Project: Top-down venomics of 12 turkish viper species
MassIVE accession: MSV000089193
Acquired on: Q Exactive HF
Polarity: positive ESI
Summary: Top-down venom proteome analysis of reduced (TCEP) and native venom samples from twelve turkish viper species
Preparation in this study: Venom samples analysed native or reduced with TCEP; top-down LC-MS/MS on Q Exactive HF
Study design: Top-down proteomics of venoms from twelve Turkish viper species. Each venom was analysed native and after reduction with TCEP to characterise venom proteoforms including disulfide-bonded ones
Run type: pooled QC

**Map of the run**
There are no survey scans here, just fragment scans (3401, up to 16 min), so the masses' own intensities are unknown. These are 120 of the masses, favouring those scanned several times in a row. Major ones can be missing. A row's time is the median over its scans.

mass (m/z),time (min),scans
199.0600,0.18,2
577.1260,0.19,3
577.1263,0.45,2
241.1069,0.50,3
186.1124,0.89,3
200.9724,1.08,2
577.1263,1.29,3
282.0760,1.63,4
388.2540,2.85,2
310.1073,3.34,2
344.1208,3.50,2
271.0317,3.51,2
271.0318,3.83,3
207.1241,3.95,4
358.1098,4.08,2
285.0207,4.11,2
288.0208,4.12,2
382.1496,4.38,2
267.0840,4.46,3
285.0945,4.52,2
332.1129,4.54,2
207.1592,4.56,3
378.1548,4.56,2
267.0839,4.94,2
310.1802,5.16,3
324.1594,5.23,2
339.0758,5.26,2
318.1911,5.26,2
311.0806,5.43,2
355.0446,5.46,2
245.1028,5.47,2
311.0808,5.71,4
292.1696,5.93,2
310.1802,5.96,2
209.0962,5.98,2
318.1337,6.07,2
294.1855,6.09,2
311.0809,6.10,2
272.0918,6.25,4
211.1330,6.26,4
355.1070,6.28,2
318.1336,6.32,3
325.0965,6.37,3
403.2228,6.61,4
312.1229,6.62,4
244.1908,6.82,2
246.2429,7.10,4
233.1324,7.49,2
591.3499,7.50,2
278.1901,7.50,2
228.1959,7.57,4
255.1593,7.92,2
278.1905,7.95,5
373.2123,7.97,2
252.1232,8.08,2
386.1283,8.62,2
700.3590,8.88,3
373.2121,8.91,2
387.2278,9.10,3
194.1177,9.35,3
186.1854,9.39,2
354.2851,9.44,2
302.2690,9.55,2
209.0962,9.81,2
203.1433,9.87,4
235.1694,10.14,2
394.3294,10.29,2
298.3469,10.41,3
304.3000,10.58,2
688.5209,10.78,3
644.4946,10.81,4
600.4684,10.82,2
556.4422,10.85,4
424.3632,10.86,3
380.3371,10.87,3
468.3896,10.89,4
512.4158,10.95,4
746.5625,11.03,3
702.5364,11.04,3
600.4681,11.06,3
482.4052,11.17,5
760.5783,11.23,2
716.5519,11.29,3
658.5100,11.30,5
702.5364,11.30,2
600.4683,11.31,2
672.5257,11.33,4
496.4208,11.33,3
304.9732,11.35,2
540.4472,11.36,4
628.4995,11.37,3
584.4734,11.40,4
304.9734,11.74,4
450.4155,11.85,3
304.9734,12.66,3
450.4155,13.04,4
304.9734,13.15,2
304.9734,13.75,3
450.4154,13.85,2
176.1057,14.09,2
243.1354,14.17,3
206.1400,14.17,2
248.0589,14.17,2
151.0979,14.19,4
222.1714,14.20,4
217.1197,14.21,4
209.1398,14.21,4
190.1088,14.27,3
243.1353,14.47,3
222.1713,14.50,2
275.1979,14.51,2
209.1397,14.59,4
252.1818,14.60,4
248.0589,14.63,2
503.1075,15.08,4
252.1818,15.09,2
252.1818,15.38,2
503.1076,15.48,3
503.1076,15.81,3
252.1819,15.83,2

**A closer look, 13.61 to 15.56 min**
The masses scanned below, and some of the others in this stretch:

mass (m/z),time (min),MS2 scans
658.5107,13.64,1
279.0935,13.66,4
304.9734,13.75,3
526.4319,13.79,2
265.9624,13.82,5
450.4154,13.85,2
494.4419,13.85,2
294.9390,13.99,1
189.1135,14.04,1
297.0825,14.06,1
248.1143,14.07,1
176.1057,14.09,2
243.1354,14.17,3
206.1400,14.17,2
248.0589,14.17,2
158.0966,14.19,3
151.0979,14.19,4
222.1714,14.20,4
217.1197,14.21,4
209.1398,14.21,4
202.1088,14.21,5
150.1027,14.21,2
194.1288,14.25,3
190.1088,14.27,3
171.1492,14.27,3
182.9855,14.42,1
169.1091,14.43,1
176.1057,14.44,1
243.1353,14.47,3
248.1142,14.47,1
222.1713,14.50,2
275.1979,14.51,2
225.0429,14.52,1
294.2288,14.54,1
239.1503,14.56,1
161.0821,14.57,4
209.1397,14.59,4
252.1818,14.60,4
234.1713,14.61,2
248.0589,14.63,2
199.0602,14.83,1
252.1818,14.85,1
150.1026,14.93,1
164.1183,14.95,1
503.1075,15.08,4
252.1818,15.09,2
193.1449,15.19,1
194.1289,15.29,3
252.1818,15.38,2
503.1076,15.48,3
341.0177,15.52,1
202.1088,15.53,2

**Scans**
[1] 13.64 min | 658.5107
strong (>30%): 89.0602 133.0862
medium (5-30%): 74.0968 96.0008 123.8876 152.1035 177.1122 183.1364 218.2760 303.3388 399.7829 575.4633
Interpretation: C33H72NO11+; most likely C33H68O11 as [M+NH4]+. No structure assigned.
Structure candidates for C33H68O11 [M+NH4]+, most likely first: C13-Alcohol-10-ethoxylate, CCCCCCCCCCCCCOCCOCCOCCOCCOCCOCCOCCOCCOCCOCCO: 0.11 | CCCCCCCCCCCC(C)OCCOCCOCCOCCOCCOCCOCCOCCOCCOCCO: 0.11 | CC(C)CCCCCCCCCCOCCOCCOCCOCCOCCOCCOCCOCCOCCOCCO: 0.05 | none of these: 0.73
Assigned peaks: 89.0602 C4H9O2+ | 133.0862 C6H13O3+ | 177.1122 C8H17O4+

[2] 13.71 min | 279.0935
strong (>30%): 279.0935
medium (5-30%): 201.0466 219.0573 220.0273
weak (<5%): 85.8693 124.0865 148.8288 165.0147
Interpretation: Best ion formula, uncertain: C18H16OP+.

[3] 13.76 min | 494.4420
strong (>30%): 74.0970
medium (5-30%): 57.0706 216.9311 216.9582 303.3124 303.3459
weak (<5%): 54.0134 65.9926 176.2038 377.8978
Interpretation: Low-mass fragments fit 74.0970 C4H12N+, 57.0706 C4H9+. No formula scored well. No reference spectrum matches.

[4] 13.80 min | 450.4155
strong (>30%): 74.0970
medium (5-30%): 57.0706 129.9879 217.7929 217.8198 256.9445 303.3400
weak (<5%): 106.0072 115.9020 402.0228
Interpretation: Low-mass fragments fit 74.0970 C4H12N+, 57.0706 C4H9+. No formula scored well. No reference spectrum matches.

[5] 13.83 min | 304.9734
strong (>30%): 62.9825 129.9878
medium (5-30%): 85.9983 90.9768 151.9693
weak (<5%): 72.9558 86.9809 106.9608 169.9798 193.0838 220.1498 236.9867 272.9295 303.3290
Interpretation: Reads as inorganic or metal-containing ion.

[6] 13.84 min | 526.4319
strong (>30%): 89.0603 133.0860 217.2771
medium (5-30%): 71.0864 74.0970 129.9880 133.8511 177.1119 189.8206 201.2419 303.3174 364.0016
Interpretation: Best ion formula, uncertain: C27H60NO8+.
Structure candidates for C27H56O8 [M+NH4]+, most likely first: CCCCCCCCCCCCCOCCOCCOCCOCCOCCOCCOCCO: 0.12 | CC(C)CCCCCCCCCCOCCOCCOCCOCCOCCOCCOCCO: 0.03 | CCCCCCCCCCCC(C)OCCOCCOCCOCCOCCOCCOCCO (in silico): 0.03 | none of these: 0.82
Assigned peaks: 71.0864 C5H11+

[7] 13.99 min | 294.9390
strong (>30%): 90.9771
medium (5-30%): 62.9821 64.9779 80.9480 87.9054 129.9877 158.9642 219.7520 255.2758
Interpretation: Reads as salt cluster ion.

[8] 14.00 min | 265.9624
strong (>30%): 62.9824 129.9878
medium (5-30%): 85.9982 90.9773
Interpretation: Reads as inorganic or metal-containing ion.

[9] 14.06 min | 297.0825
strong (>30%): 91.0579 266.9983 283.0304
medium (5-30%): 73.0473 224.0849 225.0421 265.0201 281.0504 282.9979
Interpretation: Reads as iron adduct ion (FeC10H25O4S+).

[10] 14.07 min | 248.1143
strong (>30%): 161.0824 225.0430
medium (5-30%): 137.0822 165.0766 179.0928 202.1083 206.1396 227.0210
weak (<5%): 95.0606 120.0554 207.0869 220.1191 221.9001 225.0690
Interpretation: Best ion formula, uncertain: C11H14N5O2+. Much of the strong signal is not assigned to this ion.

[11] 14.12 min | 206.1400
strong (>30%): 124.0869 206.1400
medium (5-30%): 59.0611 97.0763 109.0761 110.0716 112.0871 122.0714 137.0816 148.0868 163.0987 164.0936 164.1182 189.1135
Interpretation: Best ion formula, uncertain: C10H16N5+.
Assigned peaks: 59.0611 C2H7N2+ | 97.0763 C5H9N2+ | 109.0761 C6H9N2+ | 110.0716 C5H8N3+ | 112.0871 C5H10N3+ | 122.0714 C6H8N3+ | 124.0869 C6H10N3+ | 137.0816 C6H9N4+ | 148.0868 C8H10N3+ | 163.0987 C8H11N4+ | 164.0936 C7H10N5+ | 164.1182 C9H14N3+ | 189.1135 C10H13N4+ | 206.1400 C10H16N5+ (precursor)

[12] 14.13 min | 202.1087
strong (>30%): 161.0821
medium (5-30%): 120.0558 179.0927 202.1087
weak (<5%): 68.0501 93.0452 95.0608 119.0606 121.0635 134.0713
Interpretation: Ion formula C10H12N5+; adduct and structure open.
Assigned peaks: 93.0452 C5H5N2+ | 120.0558 C6H6N3+ | 161.0821 C8H9N4+ | 202.1087 C10H12N5+ (precursor)

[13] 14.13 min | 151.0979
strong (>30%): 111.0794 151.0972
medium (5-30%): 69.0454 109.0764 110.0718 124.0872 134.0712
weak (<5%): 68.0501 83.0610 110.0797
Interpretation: Ion formula C7H11N4+; adduct and structure open.
Assigned peaks: 68.0501 C4H6N+ | 69.0454 C3H5N2+ | 109.0764 C6H9N2+ | 110.0718 C5H8N3+ | 124.0872 C6H10N3+ | 134.0712 C7H8N3+ | 151.0972 C7H11N4+ (precursor)

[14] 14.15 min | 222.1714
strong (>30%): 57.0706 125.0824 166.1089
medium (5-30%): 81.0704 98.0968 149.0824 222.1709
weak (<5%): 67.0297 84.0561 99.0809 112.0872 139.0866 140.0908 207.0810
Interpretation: C11H20N5+; most likely C11H19N5 as [M+H]+. No structure assigned.
Assigned peaks: 57.0706 C4H9+ | 67.0297 C3H3N2+ | 81.0704 C6H9+ | 98.0968 C6H12N+ | 125.0824 C5H9N4+ | 149.0824 C7H9N4+ | 166.1089 C7H12N5+ | 222.1709 C11H20N5+ (precursor)

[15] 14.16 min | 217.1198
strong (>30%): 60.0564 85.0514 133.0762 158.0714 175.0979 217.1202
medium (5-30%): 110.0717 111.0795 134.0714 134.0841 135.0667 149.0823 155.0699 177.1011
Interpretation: C10H13N6+; most likely C10H12N6 as [M+H]+. No structure assigned.
Structure candidates for C10H12N6 [M+H]+, most likely first: 2-N-(4-methylphenyl)-1,3,5-triazine-2,4,6-triamine, Cc1ccc(Nc2nc(N)nc(N)n2)cc1: 0.10 | 2-N-(3-methylphenyl)-1,3,5-triazine-2,4,6-triamine, Cc1cccc(Nc2nc(N)nc(N)n2)c1: 0.04 | none of these: 0.86
Assigned peaks: 110.0717 C5H8N3+ | 133.0762 C8H9N2+ | 134.0714 C7H8N3+ | 134.0841 C8H10N2+• | 135.0667 C6H7N4+ | 149.0823 C7H9N4+ | 158.0714 C9H8N3+ | 175.0979 C9H11N4+ | 217.1202 C10H13N6+ (precursor)

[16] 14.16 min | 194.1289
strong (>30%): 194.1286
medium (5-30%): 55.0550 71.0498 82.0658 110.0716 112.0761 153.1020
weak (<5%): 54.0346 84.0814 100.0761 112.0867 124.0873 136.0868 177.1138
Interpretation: Best ion formula, uncertain: C10H16N3O+.
Assigned peaks: 54.0346 C3H4N+ | 55.0550 C4H7+ | 71.0498 C4H7O+ | 82.0658 C5H8N+ | 84.0814 C5H10N+ | 100.0761 C5H10NO+ | 110.0716 C5H8N3+ | 112.0761 C6H10NO+ | 112.0867 C5H10N3+ | 124.0873 C6H10N3+ | 136.0868 C7H10N3+ | 153.1020 C8H13N2O+ | 194.1286 C10H16N3O+ (precursor)

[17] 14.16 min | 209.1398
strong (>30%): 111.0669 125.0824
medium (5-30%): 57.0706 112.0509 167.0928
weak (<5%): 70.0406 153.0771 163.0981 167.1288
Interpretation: Best ion formula, uncertain: C10H17N4O+.
Assigned peaks: 57.0706 C4H9+ | 111.0669 C4H7N4+ | 112.0509 C4H6N3O+ | 125.0824 C5H9N4+ | 153.0771 C6H9N4O+ | 167.0928 C7H11N4O+

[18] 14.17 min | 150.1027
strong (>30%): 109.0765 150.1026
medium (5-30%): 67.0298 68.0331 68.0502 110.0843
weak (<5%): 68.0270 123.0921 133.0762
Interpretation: Ion formula C8H12N3+; adduct and structure open.
Assigned peaks: 67.0298 C3H3N2+ | 68.0502 C4H6N+ | 109.0765 C6H9N2+ | 150.1026 C8H12N3+ (precursor)

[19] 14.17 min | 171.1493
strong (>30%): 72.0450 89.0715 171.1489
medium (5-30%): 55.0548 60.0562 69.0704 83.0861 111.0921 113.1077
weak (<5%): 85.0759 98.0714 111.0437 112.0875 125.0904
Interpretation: C9H19N2O+; most likely C9H18N2O as [M+H]+. No structure assigned.
Structure candidates for C9H18N2O [M+H]+, most likely first: 3-Cyclohexyl-1,1-dimethylurea, CN(C)C(=O)NC1CCCCC1: 0.17 | none of these: 0.83
Assigned peaks: 55.0548 C4H7+ | 69.0704 C5H9+ | 72.0450 C3H6NO+ | 83.0861 C6H11+ | 89.0715 C3H9N2O+ | 111.0921 C6H11N2+ | 113.1077 C6H13N2+ | 171.1489 C9H19N2O+ (precursor)

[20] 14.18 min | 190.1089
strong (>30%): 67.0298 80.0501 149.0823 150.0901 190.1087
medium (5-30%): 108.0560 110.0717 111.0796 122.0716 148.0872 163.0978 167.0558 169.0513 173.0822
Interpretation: Ion formula C9H12N5+; adduct and structure open.
Assigned peaks: 67.0298 C3H3N2+ | 80.0501 C5H6N+ | 108.0560 C5H6N3+ | 110.0717 C5H8N3+ | 122.0716 C6H8N3+ | 148.0872 C8H10N3+ | 149.0823 C7H9N4+ | 150.0901 C7H10N4+• | 163.0978 C8H11N4+ | 173.0822 C9H9N4+ | 190.1087 C9H12N5+ (precursor)

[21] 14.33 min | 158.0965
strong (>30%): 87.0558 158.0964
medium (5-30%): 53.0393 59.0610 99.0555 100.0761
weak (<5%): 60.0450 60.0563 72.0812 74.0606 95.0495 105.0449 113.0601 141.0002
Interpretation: Low-mass fragments fit 53.0393 C4H5+. No formula scored well. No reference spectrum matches.

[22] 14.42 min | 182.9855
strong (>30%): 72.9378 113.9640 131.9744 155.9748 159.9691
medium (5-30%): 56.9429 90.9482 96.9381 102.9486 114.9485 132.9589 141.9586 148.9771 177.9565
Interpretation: Reads as inorganic or metal-containing ion.

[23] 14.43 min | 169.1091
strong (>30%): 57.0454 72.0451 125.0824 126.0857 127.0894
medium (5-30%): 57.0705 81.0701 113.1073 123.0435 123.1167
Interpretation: Best ion formula, uncertain: C7H13N4O+. This ion alone may not settle the call.
Assigned peaks: 57.0454 C2H5N2+ | 57.0705 C4H9+ | 72.0451 C3H6NO+ | 113.1073 C6H13N2+ | 123.0435 C5H5N3O+• | 125.0824 C5H9N4+

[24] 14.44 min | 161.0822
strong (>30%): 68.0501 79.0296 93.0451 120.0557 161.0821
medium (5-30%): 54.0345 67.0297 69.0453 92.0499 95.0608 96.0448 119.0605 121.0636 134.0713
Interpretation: Ion formula C8H9N4+; adduct and structure open.
Assigned peaks: 54.0345 C3H4N+ | 67.0297 C3H3N2+ | 68.0501 C4H6N+ | 69.0453 C3H5N2+ | 79.0296 C4H3N2+ | 92.0499 C6H6N+ | 93.0451 C5H5N2+ | 95.0608 C5H7N2+ | 119.0605 C7H7N2+ | 120.0557 C6H6N3+ | 121.0636 C6H7N3+• | 134.0713 C7H8N3+ | 161.0821 C8H9N4+ (precursor)

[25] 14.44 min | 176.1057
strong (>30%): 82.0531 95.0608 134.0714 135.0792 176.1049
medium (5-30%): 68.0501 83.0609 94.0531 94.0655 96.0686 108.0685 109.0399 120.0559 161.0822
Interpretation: Best ion formula, uncertain: C9H15NNaO+. This ion alone may not settle the call.

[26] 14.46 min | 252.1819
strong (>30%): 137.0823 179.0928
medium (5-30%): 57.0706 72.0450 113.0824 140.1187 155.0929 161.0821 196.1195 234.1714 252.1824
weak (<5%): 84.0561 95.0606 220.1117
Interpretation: C12H22N5O+; most likely C12H21N5O as [M+H]+. No structure assigned.
Assigned peaks: 57.0706 C4H9+ | 72.0450 C3H6NO+ | 95.0606 C5H7N2+ | 113.0824 C4H9N4+ | 137.0823 C6H9N4+ | 140.1187 C7H14N3+ | 155.0929 C6H11N4O+ | 179.0928 C8H11N4O+ | 196.1195 C8H14N5O+ | 234.1714 C12H20N5+ | 252.1824 C12H22N5O+ (precursor)

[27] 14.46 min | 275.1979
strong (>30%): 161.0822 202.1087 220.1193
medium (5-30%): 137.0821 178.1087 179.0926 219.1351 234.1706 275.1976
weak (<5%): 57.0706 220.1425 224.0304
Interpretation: Ion formula C14H23N6+; adduct and structure open. This ion alone may not settle the call.
Assigned peaks: 137.0821 C6H9N4+ | 161.0822 C8H9N4+ | 178.1087 C8H12N5+ | 202.1087 C10H12N5+ | 219.1351 C10H15N6+ | 275.1976 C14H23N6+ (precursor)

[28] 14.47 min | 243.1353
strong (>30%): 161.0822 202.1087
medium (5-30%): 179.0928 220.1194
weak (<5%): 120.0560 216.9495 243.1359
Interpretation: Ion formula C12H15N6+; adduct and structure open. This ion alone may not settle the call.
Assigned peaks: 161.0822 C8H9N4+ | 202.1087 C10H12N5+ | 243.1359 C12H15N6+ (precursor)

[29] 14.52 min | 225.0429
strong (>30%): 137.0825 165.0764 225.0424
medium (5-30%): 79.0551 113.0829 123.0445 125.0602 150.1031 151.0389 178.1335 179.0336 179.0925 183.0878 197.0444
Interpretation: Low-mass fragments fit 137.0825 C6H9N4+, 123.0445 C7H7O2+, 79.0551 C6H7+. No formula scored well. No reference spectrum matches.

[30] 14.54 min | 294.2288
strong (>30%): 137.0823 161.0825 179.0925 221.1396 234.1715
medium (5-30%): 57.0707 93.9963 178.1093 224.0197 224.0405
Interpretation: Low-mass fragments fit 57.0707 C4H9+. No formula scored well. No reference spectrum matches.

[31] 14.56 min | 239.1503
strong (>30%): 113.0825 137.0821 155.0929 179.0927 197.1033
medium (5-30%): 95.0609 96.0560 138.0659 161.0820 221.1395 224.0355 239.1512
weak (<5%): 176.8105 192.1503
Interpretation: C11H19N4O2+; most likely C11H18N4O2 as [M+H]+. No structure assigned.
Assigned peaks: 95.0609 C5H7N2+ | 96.0560 C4H6N3+ | 113.0825 C4H9N4+ | 137.0821 C6H9N4+ | 138.0659 C6H8N3O+ | 155.0929 C6H11N4O+ | 161.0820 C8H9N4+ | 179.0927 C8H11N4O+ | 197.1033 C8H13N4O2+ | 239.1512 C11H19N4O2+ (precursor)

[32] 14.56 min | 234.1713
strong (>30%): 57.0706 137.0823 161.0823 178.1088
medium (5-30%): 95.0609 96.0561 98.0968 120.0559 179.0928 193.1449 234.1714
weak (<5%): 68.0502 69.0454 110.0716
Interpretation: C12H20N5+; most likely C12H19N5 as [M+H]+. No structure assigned.
Assigned peaks: 57.0706 C4H9+ | 68.0502 C4H6N+ | 69.0454 C3H5N2+ | 95.0609 C5H7N2+ | 96.0561 C4H6N3+ | 98.0968 C6H12N+ | 120.0559 C6H6N3+ | 137.0823 C6H9N4+ | 161.0823 C8H9N4+ | 178.1088 C8H12N5+ | 193.1449 C10H17N4+ | 234.1714 C12H20N5+ (precursor)

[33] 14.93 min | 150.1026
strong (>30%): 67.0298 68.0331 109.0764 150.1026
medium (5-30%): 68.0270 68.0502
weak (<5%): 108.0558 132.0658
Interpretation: Ion formula C8H12N3+; adduct and structure open.
Assigned peaks: 67.0298 C3H3N2+ | 68.0502 C4H6N+ | 109.0764 C6H9N2+ | 150.1026 C8H12N3+ (precursor)

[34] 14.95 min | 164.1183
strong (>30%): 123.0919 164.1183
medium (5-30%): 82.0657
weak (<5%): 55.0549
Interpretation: Ion formula C9H14N3+; adduct and structure open.
Assigned peaks: 55.0549 C4H7+ | 82.0657 C5H8N+ | 123.0919 C7H11N2+ | 164.1183 C9H14N3+ (precursor)

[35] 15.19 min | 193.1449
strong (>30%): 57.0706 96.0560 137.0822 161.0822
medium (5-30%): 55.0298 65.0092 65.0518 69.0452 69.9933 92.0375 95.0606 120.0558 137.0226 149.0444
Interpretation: Best ion formula, uncertain: C10H17N4+.
Assigned peaks: 55.0298 C2H3N2+ | 57.0706 C4H9+ | 69.0452 C3H5N2+ | 95.0606 C5H7N2+ | 96.0560 C4H6N3+ | 120.0558 C6H6N3+ | 137.0822 C6H9N4+

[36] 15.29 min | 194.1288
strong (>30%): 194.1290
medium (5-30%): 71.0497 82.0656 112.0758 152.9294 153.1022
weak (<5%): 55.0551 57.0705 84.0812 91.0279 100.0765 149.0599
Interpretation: Ion formula C10H16N3O+; adduct and structure open.
Assigned peaks: 55.0551 C4H7+ | 57.0705 C4H9+ | 71.0497 C4H7O+ | 82.0656 C5H8N+ | 84.0812 C5H10N+ | 100.0765 C5H10NO+ | 112.0758 C6H10NO+ | 153.1022 C8H13N2O+ | 194.1290 C10H16N3O+ (precursor)

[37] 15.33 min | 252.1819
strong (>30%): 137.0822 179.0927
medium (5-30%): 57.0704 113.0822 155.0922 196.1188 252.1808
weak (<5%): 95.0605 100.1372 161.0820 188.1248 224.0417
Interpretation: C12H22N5O+; most likely C12H21N5O as [M+H]+. No structure assigned.
Assigned peaks: 57.0704 C4H9+ | 95.0605 C5H7N2+ | 113.0822 C4H9N4+ | 137.0822 C6H9N4+ | 155.0922 C6H11N4O+ | 179.0927 C8H11N4O+ | 196.1188 C8H14N5O+ | 252.1808 C12H22N5O+ (precursor)

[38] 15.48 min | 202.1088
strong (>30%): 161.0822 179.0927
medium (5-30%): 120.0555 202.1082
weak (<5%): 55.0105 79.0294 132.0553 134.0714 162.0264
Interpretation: Ion formula C10H12N5+; adduct and structure open.
Assigned peaks: 120.0555 C6H6N3+ | 161.0822 C8H9N4+ | 202.1082 C10H12N5+ (precursor)

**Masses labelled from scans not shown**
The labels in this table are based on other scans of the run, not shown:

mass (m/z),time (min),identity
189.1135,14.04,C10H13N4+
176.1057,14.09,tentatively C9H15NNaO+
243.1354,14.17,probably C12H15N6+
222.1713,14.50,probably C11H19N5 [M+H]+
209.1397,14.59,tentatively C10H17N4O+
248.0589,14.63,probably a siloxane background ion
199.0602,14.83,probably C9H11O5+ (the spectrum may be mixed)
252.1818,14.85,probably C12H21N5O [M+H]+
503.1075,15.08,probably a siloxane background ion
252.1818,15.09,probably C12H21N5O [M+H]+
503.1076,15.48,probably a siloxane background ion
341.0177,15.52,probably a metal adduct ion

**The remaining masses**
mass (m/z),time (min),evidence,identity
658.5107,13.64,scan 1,probably C33H68O11 [M+NH4]+
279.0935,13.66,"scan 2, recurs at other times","tentatively C18H16OP+ (perhaps background, or a peak's tail)"
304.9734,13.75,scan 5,probably an inorganic or metal-containing ion
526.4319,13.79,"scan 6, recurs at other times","tentatively C27H60NO8+ (perhaps background, or a peak's tail)"
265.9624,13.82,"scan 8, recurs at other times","probably an inorganic or metal-containing ion (perhaps background, or a peak's tail)"
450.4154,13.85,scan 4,unknown
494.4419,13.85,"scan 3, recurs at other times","unknown (perhaps background, or a peak's tail)"
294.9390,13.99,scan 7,probably a salt cluster ion
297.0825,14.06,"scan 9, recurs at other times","probably an iron adduct ion (perhaps background, or a peak's tail)"
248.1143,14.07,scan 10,tentatively C11H14N5O2+ (the spectrum may be mixed)
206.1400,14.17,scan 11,tentatively C10H16N5+
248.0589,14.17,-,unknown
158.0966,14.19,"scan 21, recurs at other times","unknown (perhaps background, or a peak's tail)"
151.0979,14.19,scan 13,C7H11N4+
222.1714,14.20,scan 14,probably C11H19N5 [M+H]+
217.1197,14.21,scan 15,probably C10H12N6 [M+H]+
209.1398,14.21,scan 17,tentatively C10H17N4O+
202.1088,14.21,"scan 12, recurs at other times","C10H12N5+ (perhaps background, or a peak's tail)"
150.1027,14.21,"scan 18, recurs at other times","C8H12N3+ (perhaps background, or a peak's tail)"
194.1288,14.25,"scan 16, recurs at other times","tentatively C10H16N3O+ (perhaps background, or a peak's tail)"
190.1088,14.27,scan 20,C9H12N5+
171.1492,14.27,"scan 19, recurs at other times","probably C9H18N2O [M+H]+ (perhaps background, or a peak's tail)"
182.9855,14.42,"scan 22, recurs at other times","probably an inorganic or metal-containing ion (perhaps background, or a peak's tail)"
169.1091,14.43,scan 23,tentatively C7H13N4O+
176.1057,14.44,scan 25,tentatively C9H15NNaO+
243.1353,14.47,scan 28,probably C12H15N6+
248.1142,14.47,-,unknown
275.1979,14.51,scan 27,probably C14H23N6+
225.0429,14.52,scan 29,unknown
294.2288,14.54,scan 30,unknown
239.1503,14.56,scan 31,probably C11H18N4O2 [M+H]+
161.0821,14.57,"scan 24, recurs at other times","C8H9N4+ (perhaps background, or a peak's tail)"
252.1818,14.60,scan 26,probably C12H21N5O [M+H]+
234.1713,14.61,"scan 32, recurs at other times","probably C12H19N5 [M+H]+ (perhaps background, or a peak's tail)"
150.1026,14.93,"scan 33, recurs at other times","C8H12N3+ (perhaps background, or a peak's tail)"
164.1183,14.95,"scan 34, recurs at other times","C9H14N3+ (perhaps background, or a peak's tail)"
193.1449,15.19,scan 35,tentatively C10H17N4+
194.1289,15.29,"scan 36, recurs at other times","C10H16N3O+ (perhaps background, or a peak's tail)"
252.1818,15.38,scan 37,probably C12H21N5O [M+H]+
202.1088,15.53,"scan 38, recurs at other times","C10H12N5+ (perhaps background, or a peak's tail)"